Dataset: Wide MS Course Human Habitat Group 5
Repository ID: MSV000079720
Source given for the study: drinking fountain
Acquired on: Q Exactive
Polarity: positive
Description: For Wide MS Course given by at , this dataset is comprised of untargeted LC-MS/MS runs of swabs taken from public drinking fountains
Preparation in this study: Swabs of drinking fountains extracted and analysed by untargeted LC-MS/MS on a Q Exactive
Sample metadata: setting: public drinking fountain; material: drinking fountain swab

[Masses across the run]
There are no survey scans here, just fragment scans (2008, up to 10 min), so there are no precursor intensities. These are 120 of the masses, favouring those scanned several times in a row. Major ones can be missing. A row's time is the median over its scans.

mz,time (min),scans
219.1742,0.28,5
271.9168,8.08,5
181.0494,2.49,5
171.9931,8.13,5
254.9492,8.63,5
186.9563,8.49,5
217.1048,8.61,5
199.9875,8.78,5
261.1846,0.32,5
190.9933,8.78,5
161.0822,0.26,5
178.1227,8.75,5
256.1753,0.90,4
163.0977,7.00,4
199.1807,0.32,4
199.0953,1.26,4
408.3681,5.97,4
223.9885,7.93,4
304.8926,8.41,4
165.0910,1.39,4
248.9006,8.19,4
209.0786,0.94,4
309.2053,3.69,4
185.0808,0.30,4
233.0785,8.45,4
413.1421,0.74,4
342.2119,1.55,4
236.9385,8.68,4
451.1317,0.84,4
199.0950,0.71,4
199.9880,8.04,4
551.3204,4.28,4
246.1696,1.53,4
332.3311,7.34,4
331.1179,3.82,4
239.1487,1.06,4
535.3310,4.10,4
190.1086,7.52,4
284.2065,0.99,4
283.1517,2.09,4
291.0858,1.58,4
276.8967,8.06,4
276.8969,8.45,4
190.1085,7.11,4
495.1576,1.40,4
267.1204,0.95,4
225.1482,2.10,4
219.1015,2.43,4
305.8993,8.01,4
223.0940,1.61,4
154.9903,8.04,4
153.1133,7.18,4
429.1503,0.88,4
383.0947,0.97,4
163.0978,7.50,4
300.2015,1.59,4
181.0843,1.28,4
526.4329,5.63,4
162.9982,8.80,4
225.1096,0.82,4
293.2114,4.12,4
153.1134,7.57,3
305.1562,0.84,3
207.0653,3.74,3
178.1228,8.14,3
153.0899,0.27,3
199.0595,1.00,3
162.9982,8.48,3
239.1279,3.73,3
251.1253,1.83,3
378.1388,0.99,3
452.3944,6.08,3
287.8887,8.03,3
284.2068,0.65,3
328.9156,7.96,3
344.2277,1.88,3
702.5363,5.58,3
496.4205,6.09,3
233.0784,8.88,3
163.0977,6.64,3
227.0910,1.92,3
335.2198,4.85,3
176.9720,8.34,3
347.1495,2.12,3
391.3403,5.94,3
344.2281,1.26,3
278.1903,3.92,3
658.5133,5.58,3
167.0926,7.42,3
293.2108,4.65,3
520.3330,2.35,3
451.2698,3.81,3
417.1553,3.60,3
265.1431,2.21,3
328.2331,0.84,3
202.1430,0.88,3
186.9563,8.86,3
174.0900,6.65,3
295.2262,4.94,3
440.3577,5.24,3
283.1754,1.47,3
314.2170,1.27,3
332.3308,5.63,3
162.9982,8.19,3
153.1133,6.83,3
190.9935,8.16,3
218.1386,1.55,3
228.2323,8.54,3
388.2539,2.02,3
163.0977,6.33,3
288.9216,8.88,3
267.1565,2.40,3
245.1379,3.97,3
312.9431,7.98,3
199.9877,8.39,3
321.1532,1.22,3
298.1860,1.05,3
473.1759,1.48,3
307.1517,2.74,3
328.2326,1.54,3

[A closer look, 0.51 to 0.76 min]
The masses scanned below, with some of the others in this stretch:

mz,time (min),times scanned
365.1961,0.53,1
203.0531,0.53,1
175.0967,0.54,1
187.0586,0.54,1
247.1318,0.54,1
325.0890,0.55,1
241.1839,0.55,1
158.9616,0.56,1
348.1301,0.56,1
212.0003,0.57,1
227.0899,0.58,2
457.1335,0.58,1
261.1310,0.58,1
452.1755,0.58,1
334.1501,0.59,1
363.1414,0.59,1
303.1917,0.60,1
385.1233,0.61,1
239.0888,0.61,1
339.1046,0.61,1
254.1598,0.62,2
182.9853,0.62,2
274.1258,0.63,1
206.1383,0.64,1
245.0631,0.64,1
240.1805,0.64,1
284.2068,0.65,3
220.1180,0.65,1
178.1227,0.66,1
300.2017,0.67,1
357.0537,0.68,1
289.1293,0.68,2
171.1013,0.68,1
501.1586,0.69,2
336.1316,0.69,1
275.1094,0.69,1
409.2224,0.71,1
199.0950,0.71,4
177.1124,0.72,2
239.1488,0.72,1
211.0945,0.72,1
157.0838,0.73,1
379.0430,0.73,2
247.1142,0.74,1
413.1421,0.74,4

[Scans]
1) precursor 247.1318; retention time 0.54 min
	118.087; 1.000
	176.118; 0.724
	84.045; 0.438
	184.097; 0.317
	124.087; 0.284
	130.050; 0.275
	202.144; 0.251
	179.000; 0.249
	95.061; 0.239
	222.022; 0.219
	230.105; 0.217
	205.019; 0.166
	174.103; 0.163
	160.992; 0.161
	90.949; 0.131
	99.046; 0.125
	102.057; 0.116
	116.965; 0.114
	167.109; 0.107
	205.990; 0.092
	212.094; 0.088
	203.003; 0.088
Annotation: Neutral losses: NH3 to 230.105. Fragments with one fitting formula: 174.103 C10H12N3+, 95.061 C5H7N2+, 84.045 C4H6NO+. No formula scored well. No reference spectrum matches.

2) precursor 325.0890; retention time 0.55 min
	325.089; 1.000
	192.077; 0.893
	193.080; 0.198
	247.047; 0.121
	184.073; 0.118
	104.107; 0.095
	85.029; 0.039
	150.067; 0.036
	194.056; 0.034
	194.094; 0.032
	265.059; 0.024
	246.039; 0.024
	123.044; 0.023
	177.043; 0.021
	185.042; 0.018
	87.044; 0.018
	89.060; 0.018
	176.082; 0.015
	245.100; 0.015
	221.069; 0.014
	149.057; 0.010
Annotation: Tentative composition C13H18NaO8+.
Peak assignments:
  325.089: precursor
  85.029: C4H5O2+

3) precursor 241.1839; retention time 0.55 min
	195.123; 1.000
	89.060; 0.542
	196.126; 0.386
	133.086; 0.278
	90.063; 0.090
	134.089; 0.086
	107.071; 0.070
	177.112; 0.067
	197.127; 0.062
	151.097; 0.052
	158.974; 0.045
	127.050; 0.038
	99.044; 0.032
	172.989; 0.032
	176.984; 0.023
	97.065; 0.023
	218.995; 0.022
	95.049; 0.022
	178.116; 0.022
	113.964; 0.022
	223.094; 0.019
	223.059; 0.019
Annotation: No formula scored well. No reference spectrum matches.

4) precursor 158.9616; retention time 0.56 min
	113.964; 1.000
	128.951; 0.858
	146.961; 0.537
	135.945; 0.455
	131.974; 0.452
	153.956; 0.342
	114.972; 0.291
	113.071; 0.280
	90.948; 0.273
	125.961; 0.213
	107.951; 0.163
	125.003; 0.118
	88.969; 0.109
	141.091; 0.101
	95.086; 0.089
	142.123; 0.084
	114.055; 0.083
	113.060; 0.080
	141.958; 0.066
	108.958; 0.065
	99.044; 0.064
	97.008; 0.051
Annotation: Reads as salt cluster ion.

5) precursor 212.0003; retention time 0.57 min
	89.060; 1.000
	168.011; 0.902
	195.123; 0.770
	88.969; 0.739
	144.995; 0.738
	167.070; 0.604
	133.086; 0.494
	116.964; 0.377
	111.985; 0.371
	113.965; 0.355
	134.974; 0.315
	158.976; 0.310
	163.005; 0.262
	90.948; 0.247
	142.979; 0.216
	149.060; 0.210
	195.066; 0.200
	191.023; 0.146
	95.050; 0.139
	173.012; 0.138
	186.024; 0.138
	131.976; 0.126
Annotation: Probably not a sample metabolite as such: iron adduct ion, FeC7H10NO3+.

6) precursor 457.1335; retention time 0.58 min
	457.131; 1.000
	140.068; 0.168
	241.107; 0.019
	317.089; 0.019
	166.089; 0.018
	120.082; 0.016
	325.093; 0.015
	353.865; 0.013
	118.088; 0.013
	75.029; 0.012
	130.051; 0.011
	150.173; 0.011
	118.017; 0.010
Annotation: Tentative composition C18H26NaO12+. This ion alone may not settle the call.

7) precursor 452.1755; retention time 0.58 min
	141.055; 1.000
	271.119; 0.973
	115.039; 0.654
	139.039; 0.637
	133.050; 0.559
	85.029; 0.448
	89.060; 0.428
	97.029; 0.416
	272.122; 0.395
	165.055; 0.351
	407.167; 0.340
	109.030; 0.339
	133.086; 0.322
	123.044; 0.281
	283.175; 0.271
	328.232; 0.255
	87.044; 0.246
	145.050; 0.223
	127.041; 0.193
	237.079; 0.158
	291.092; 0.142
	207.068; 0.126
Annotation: [M+NH4]+ of C18H26O12; a weak lead is COc1cc(OC2OC(COC3OCC(O)(CO)C3O)C(O)C(O)C2O)ccc1O or something close to it.
Peak assignments:
  291.092: C8H19O11+ (loss of C10H11NO)
  283.175: C12H27O7+ (loss of C6H3NO5)
  271.119: C13H19O6+ (loss of C5H11NO6)
  237.079: C15H11NO2+•
  207.068: C14H9NO+•
  165.055: C9H9O3+
  145.050: C6H9O4+
  141.055: C7H9O3+
  139.039: C7H7O3+
  133.050: C5H9O4+
  123.044: C7H7O2+
  115.039: C5H7O3+
  97.029: C5H5O2+
  89.060: C4H9O2+
  87.044: C4H7O2+
  85.029: C4H5O2+

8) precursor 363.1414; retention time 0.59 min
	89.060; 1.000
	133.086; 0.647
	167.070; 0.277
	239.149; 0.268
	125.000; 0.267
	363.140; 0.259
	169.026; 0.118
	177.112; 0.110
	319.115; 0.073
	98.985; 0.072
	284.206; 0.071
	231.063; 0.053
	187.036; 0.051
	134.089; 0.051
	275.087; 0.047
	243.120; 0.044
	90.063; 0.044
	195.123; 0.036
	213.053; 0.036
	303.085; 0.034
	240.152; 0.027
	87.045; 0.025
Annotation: [M+H]+ of C12H27O10P; a weak lead is hexaethylene glycol monophosphate, O=P(O)(O)OCCOCCOCCOCCOCCOCCO or something close to it.
Peak assignments:
  363.140: precursor
  319.115: C10H24O9P+ (loss of C2H4O)
  239.149: C10H23O6+ (loss of C2H5O4P)
  231.063: C6H16O7P+ (loss of C6H12O3)
  187.036: C4H12O6P+ (loss of C8H16O4)
  177.112: C8H17O4+ (loss of C4H11O6P)
  169.026: C4H10O5P+ (loss of C8H18O5)
  167.070: C9H11O3+
  125.000: C2H6O4P+
  98.985: H4O4P+
  89.060: C4H9O2+
Structure candidates for C12H27O10P [M+H]+, most likely first:
  hexaethylene glycol monophosphate, O=P(O)(O)OCCOCCOCCOCCOCCOCCO 15%
  bis[2-[2-(2-hydroxyethoxy)ethoxy]ethyl] hydrogen phosphate, O=P(O)(OCCOCCOCCO)OCCOCCOCCO 14%
  other 71%

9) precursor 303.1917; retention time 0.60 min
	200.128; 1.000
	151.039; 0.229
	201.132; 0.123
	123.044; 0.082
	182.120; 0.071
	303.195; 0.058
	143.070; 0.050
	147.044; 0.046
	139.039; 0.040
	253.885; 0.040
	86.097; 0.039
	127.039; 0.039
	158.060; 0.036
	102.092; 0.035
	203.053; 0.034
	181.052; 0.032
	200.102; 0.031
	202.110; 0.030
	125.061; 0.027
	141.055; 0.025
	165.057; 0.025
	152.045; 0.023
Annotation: Fragments with one fitting formula: 143.070 C7H11O3+, 123.044 C7H7O2+. Tentative formulas, best first: C14H27N2O5+ 0.09. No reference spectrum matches.

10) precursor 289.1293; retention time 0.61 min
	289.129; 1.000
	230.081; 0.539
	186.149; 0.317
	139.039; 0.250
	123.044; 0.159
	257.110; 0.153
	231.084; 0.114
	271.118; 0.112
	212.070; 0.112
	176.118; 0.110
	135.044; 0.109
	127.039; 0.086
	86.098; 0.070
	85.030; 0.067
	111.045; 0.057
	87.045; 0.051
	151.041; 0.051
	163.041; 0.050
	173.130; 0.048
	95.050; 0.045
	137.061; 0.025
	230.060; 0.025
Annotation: Ion C14H17N4O3+, likely [M+H]+ of C14H16N4O3; structure open.
Peak assignments:
  289.129: precursor
  271.118: C14H15N4O2+ (loss of H2O)
  230.081: C13H12NO3+ (loss of CH5N3)
  212.070: C13H10NO2+ (loss of CH7N3O)
  176.118: C10H14N3+ (loss of C4H3NO3)
  139.039: C7H7O3+ (loss of C7H10N4)
  135.044: C8H7O2+ (loss of C6H10N4O)
  127.039: C6H7O3+ (loss of C8H10N4)
  123.044: C7H7O2+ (loss of C7H10N4O)

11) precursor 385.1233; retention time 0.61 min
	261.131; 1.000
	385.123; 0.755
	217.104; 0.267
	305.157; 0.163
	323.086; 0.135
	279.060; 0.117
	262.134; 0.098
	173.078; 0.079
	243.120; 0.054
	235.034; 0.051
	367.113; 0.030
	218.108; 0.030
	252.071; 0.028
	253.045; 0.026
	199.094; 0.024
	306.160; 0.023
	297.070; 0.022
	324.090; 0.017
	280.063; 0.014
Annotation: Comes out with scan 8, and together they fit one molecule, C12H27O10P, as [M+H]+ there and [M+Na]+ here. [M+Na]+ of C12H27O10P; best candidate, uncertain: hexaethylene glycol monophosphate, O=P(O)(O)OCCOCCOCCOCCOCCOCCO. Class: Organic phosphoric acids and derivatives.
Peak assignments:
  385.123: precursor
  323.086: C10H21NaO8P+ (loss of C2H6O2)
  305.157: C12H26NaO7+ (loss of HPO3)
  279.060: C8H17NaO7P+ (loss of C4H10O3)
  261.131: C10H22NaO6+ (loss of C2H5O4P)
  243.120: C10H20NaO5+ (loss of C2H7O5P)
  235.034: C6H13NaO6P+ (loss of C6H14O4)
  217.104: C8H18NaO5+ (loss of C4H9O5P)
  173.078: C6H14NaO4+
Structure candidates for C12H27O10P [M+Na]+, most likely first:
  hexaethylene glycol monophosphate, O=P(O)(O)OCCOCCOCCOCCOCCOCCO 64%
  other 36%

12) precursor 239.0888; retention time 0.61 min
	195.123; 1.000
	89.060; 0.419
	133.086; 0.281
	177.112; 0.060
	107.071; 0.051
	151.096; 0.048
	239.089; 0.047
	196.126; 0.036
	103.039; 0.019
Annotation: Composition C10H16NaO5+; not identified further. A better scan would help confirm this. Some main peaks are unassigned, so the spectrum may be mixed.

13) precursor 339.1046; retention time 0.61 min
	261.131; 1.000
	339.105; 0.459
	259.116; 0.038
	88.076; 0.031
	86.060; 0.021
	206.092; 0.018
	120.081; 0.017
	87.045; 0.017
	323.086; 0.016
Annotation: Tentative composition C14H20NaO8+. A better scan would help confirm this. Some main peaks are unassigned, so the spectrum may be mixed.

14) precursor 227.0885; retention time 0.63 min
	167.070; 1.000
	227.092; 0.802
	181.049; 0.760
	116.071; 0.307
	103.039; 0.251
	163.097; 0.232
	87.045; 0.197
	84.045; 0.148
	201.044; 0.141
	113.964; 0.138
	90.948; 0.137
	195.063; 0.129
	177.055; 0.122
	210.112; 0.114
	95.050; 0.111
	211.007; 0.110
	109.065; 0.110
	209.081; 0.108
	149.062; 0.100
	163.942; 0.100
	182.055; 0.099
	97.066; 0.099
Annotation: Neutral losses: CH4O to 195.063. Fragments with one fitting formula: 103.039 C4H7O3+, 87.045 C4H7O2+. No formula scored well. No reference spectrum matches.

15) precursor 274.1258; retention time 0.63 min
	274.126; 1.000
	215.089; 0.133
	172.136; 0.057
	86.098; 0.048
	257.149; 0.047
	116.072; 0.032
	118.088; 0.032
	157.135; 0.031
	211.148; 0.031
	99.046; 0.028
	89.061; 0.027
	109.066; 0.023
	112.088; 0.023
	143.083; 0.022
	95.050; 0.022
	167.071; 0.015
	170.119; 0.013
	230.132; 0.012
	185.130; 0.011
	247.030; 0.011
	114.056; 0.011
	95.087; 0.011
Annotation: Tentative composition C10H21NNaO6+. This ion alone may not settle the call.

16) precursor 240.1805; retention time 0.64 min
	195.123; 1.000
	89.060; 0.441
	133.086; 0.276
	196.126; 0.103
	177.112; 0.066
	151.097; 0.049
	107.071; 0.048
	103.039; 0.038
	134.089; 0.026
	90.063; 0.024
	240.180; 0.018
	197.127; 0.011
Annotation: [M+NH4]+ of C10H22O5, probably 3,6,9,12-Tetraoxatetradecan-1-ol, CCOCCOCCOCCOCCO. Class: Organooxygen compounds.
Peak assignments:
  240.180: precursor
  195.123: C8H19O5+ (loss of C2H7N)
  177.112: C8H17O4+
  151.097: C6H15O4+ (*OCCOCCOCCO)
  107.071: C4H11O3+ (*OCCOCCO)
  89.060: C4H9O2+
Structure candidates for C10H22O5 [M+NH4]+, most likely first:
  3,6,9,12-Tetraoxatetradecan-1-ol, CCOCCOCCOCCOCCO 73%
  other 27%

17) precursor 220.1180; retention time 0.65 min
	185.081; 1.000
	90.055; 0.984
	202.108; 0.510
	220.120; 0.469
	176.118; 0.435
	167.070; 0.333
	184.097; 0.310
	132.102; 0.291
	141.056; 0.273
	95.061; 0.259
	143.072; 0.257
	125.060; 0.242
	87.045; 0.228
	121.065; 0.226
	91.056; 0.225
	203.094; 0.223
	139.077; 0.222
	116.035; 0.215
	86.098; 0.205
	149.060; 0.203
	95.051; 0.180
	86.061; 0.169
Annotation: [M+H]+ of C9H17NO5; best candidate, uncertain: pantothenic acid, CC(C)(CO)C(O)C(=O)NCCC(=O)O. A better scan would help confirm this.
Peak assignments:
  220.120: precursor
  202.108: C9H16NO4+ (loss of H2O)
  185.081: C9H13O4+ (loss of H2O + NH3)
  184.097: C9H14NO3+ (loss of 2 H2O)
  167.070: C9H11O3+ (loss of 2 H2O + NH3)
  149.060: C9H9O2+
  132.102: C6H14NO2+ (loss of C3H4O3)
  125.060: C7H9O2+
  121.065: C8H9O+
  116.035: C4H6NO3+ (loss of C5H12O2)
  90.055: C3H8NO2+ (loss of C6H10O3)
  87.045: C4H7O2+ (loss of C5H11NO3)
Structure candidates, most likely first:
  pantothenic acid, CC(C)(CO)C(O)C(=O)NCCC(=O)O as [M+H]+ 53%
  2,10-dioxatricyclo[5.3.1.04,11]undecane-4,5,6-triol, OC1C2CCOC3OCC(O)(C1O)C32 as [M+NH4]+ 3%
  other 44%

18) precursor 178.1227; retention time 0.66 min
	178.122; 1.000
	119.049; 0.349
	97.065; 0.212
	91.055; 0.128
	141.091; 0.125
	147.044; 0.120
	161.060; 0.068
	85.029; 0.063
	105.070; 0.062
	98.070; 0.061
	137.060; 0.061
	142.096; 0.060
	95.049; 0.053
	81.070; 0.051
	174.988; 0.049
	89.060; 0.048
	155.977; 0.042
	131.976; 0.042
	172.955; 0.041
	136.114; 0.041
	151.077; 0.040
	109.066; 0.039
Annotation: Tentative composition C11H16NO+.

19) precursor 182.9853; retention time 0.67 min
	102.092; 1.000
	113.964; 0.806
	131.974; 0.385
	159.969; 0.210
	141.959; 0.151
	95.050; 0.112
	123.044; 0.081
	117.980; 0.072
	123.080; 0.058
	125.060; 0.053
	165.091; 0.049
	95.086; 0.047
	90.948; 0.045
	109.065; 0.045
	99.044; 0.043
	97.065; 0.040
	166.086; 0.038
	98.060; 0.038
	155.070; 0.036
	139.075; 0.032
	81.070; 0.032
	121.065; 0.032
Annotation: Probably not a sample metabolite as such: iron adduct ion, FeC5H7N2O2+.

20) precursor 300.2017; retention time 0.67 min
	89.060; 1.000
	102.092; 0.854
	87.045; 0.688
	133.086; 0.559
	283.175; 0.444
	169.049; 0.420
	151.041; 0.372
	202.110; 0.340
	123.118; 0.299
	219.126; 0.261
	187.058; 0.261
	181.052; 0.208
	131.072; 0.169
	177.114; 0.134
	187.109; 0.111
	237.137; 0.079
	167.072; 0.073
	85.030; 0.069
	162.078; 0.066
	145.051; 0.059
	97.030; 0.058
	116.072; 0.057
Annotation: Tentative composition C12H30NO7+. A better scan would help confirm this.
Peak assignments:
  283.175: C12H27O7+ (loss of NH3)
  89.060: C4H9O2+
  87.045: C4H7O2+

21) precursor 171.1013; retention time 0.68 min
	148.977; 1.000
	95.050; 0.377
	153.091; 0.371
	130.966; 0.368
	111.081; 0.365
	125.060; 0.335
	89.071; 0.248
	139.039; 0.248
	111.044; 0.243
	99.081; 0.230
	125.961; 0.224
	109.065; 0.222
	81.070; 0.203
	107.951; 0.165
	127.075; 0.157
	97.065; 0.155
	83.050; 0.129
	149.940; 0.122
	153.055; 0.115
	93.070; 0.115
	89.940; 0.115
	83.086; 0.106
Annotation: Ion C9H15O3+, likely [M+H]+ of C9H14O3; structure open.
Peak assignments:
  153.091: C9H13O2+ (loss of H2O)
  127.075: C7H11O2+ (loss of C2H4O)
  125.060: C7H9O2+ (loss of C2H6O)
  111.081: C7H11O+ (loss of C2H4O2)
  111.044: C6H7O2+ (loss of C3H8O)
  109.065: C7H9O+ (loss of C2H6O2)
  99.081: C6H11O+ (loss of C3H4O2)
  97.065: C6H9O+ (loss of C3H6O2)
  95.050: C6H7O+ (loss of C3H8O2)
  93.070: C7H9+ (loss of C2H6O3)
  83.086: C6H11+ (loss of C3H4O3)
  83.050: C5H7O+ (loss of C4H8O2)
  81.070: C6H9+ (loss of C3H6O3)
Structure candidates for C9H14O3 [M+H]+, most likely first:
  4-hydroxybut-2-enyl 2-methylbut-2-enoate, CC=C(C)C(=O)OCC=CCO 12%
  3-Hexenyl pyruvate, CCC=CCCOC(=O)C(C)=O 3%
  other 85%

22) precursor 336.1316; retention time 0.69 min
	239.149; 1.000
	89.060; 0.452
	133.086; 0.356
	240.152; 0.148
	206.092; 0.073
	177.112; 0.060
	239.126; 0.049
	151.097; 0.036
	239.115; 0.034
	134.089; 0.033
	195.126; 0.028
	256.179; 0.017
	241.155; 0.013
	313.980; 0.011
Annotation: [M+NH4]+ of C10H22O9S; best candidate, uncertain: O=S(=O)(O)OCCOCCOCCOCCOCCO.
Peak assignments:
  239.149: C10H23O6+ (loss of H3NO3S)
  177.112: C8H17O4+
  89.060: C4H9O2+
Structure candidates for C10H22O9S [M+NH4]+, most likely first:
  O=S(=O)(O)OCCOCCOCCOCCOCCO 69%
  other 31%

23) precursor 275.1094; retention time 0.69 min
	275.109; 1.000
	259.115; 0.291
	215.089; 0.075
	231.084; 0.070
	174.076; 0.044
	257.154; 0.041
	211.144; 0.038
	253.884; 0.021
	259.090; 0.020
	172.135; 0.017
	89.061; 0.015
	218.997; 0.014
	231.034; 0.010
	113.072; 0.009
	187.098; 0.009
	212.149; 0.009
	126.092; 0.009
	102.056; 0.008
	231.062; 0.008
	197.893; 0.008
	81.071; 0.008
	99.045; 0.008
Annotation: Tentative composition C10H20NaO7+.

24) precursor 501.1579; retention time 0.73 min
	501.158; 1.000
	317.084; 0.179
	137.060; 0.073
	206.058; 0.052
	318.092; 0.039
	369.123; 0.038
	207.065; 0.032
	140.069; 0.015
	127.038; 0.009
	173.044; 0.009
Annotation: [M+Na]+ of C20H30O13; a weak lead is COc1cc(OC)c(OC2OC(COC3OCC(O)(CO)C3O)C(O)C(O)C2O)c(OC)c1 or something close to it.
Peak assignments:
  501.158: precursor
  317.084: C11H18NaO9+ (loss of C9H12O4)
  207.065: C11H11O4+
  206.058: C11H10O4+•
  173.044: C7H9O5+
  137.060: C8H9O2+

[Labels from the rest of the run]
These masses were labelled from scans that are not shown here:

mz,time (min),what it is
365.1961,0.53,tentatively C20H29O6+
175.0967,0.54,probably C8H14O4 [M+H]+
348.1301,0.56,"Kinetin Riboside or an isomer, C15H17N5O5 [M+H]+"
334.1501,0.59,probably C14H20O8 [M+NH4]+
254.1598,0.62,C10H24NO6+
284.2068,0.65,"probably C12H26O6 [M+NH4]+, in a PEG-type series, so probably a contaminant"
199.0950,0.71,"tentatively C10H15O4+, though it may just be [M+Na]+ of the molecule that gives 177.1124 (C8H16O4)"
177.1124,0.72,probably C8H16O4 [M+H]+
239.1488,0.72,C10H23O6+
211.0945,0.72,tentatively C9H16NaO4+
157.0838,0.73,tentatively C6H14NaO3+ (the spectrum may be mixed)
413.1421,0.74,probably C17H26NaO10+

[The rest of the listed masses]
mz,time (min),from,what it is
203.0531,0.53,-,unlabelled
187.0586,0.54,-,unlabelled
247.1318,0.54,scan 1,unlabelled
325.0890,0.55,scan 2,tentatively C13H18NaO8+
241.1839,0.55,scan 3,unlabelled
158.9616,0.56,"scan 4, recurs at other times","probably a salt cluster ion (perhaps background, or a peak's tail)"
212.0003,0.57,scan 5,probably an iron adduct ion
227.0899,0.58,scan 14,unlabelled
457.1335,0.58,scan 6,tentatively C18H26NaO12+
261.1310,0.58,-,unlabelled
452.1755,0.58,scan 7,"tentatively COc1cc(OC2OC(COC3OCC(O)(CO)C3O)C(O)C(O)C2O)ccc1O or an isomer, C18H26O12 [M+NH4]+"
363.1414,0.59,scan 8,"tentatively hexaethylene glycol monophosphate or an isomer, C12H27O10P [M+H]+, usually a lab contaminant"
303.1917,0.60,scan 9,unlabelled
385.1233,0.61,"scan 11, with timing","probably [M+Na]+ of the molecule that gives 363.1414 (tentatively hexaethylene glycol monophosphate or an isomer), usually a lab contaminant"
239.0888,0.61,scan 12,probably C10H16NaO5+ (the spectrum may be mixed)
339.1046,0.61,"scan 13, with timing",probably [M+Na]+ of the molecule that gives 334.1501 (C14H20O8)
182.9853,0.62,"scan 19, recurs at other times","probably an iron adduct ion (perhaps background, or a peak's tail)"
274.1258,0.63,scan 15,tentatively C10H21NNaO6+
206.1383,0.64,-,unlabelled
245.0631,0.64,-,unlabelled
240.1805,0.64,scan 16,"likely 3,6,9,12-Tetraoxatetradecan-1-ol, C10H22O5 [M+NH4]+, usually a lab contaminant"
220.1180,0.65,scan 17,"tentatively pantothenic acid, C9H17NO5 [M+H]+"
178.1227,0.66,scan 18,tentatively C11H16NO+
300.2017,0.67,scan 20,tentatively C12H30NO7+
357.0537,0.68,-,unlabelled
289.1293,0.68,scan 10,probably C14H16N4O3 [M+H]+
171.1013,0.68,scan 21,probably C9H14O3 [M+H]+
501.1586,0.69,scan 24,"tentatively COc1cc(OC)c(OC2OC(COC3OCC(O)(CO)C3O)C(O)C(O)C2O)c(OC)c1 or an isomer, C20H30O13 [M+Na]+"
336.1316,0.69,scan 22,"tentatively O=S(=O)(O)OCCOCCOCCOCCOCCO, C10H22O9S [M+NH4]+, usually a lab contaminant"
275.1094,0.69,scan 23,tentatively C10H20NaO7+
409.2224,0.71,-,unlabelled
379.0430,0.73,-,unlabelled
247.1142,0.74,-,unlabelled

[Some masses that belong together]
- At 0.59 min, 2 masses probably come from one molecule, C14H20O8: 334.1501 [M+NH4]+ and 339.1046 [M+Na]+.
- At 0.59 min, 2 masses probably come from one molecule, tentatively hexaethylene glycol monophosphate or an isomer (C12H27O10P), usually a lab contaminant: 363.1414 [M+H]+ and 385.1233 [M+Na]+.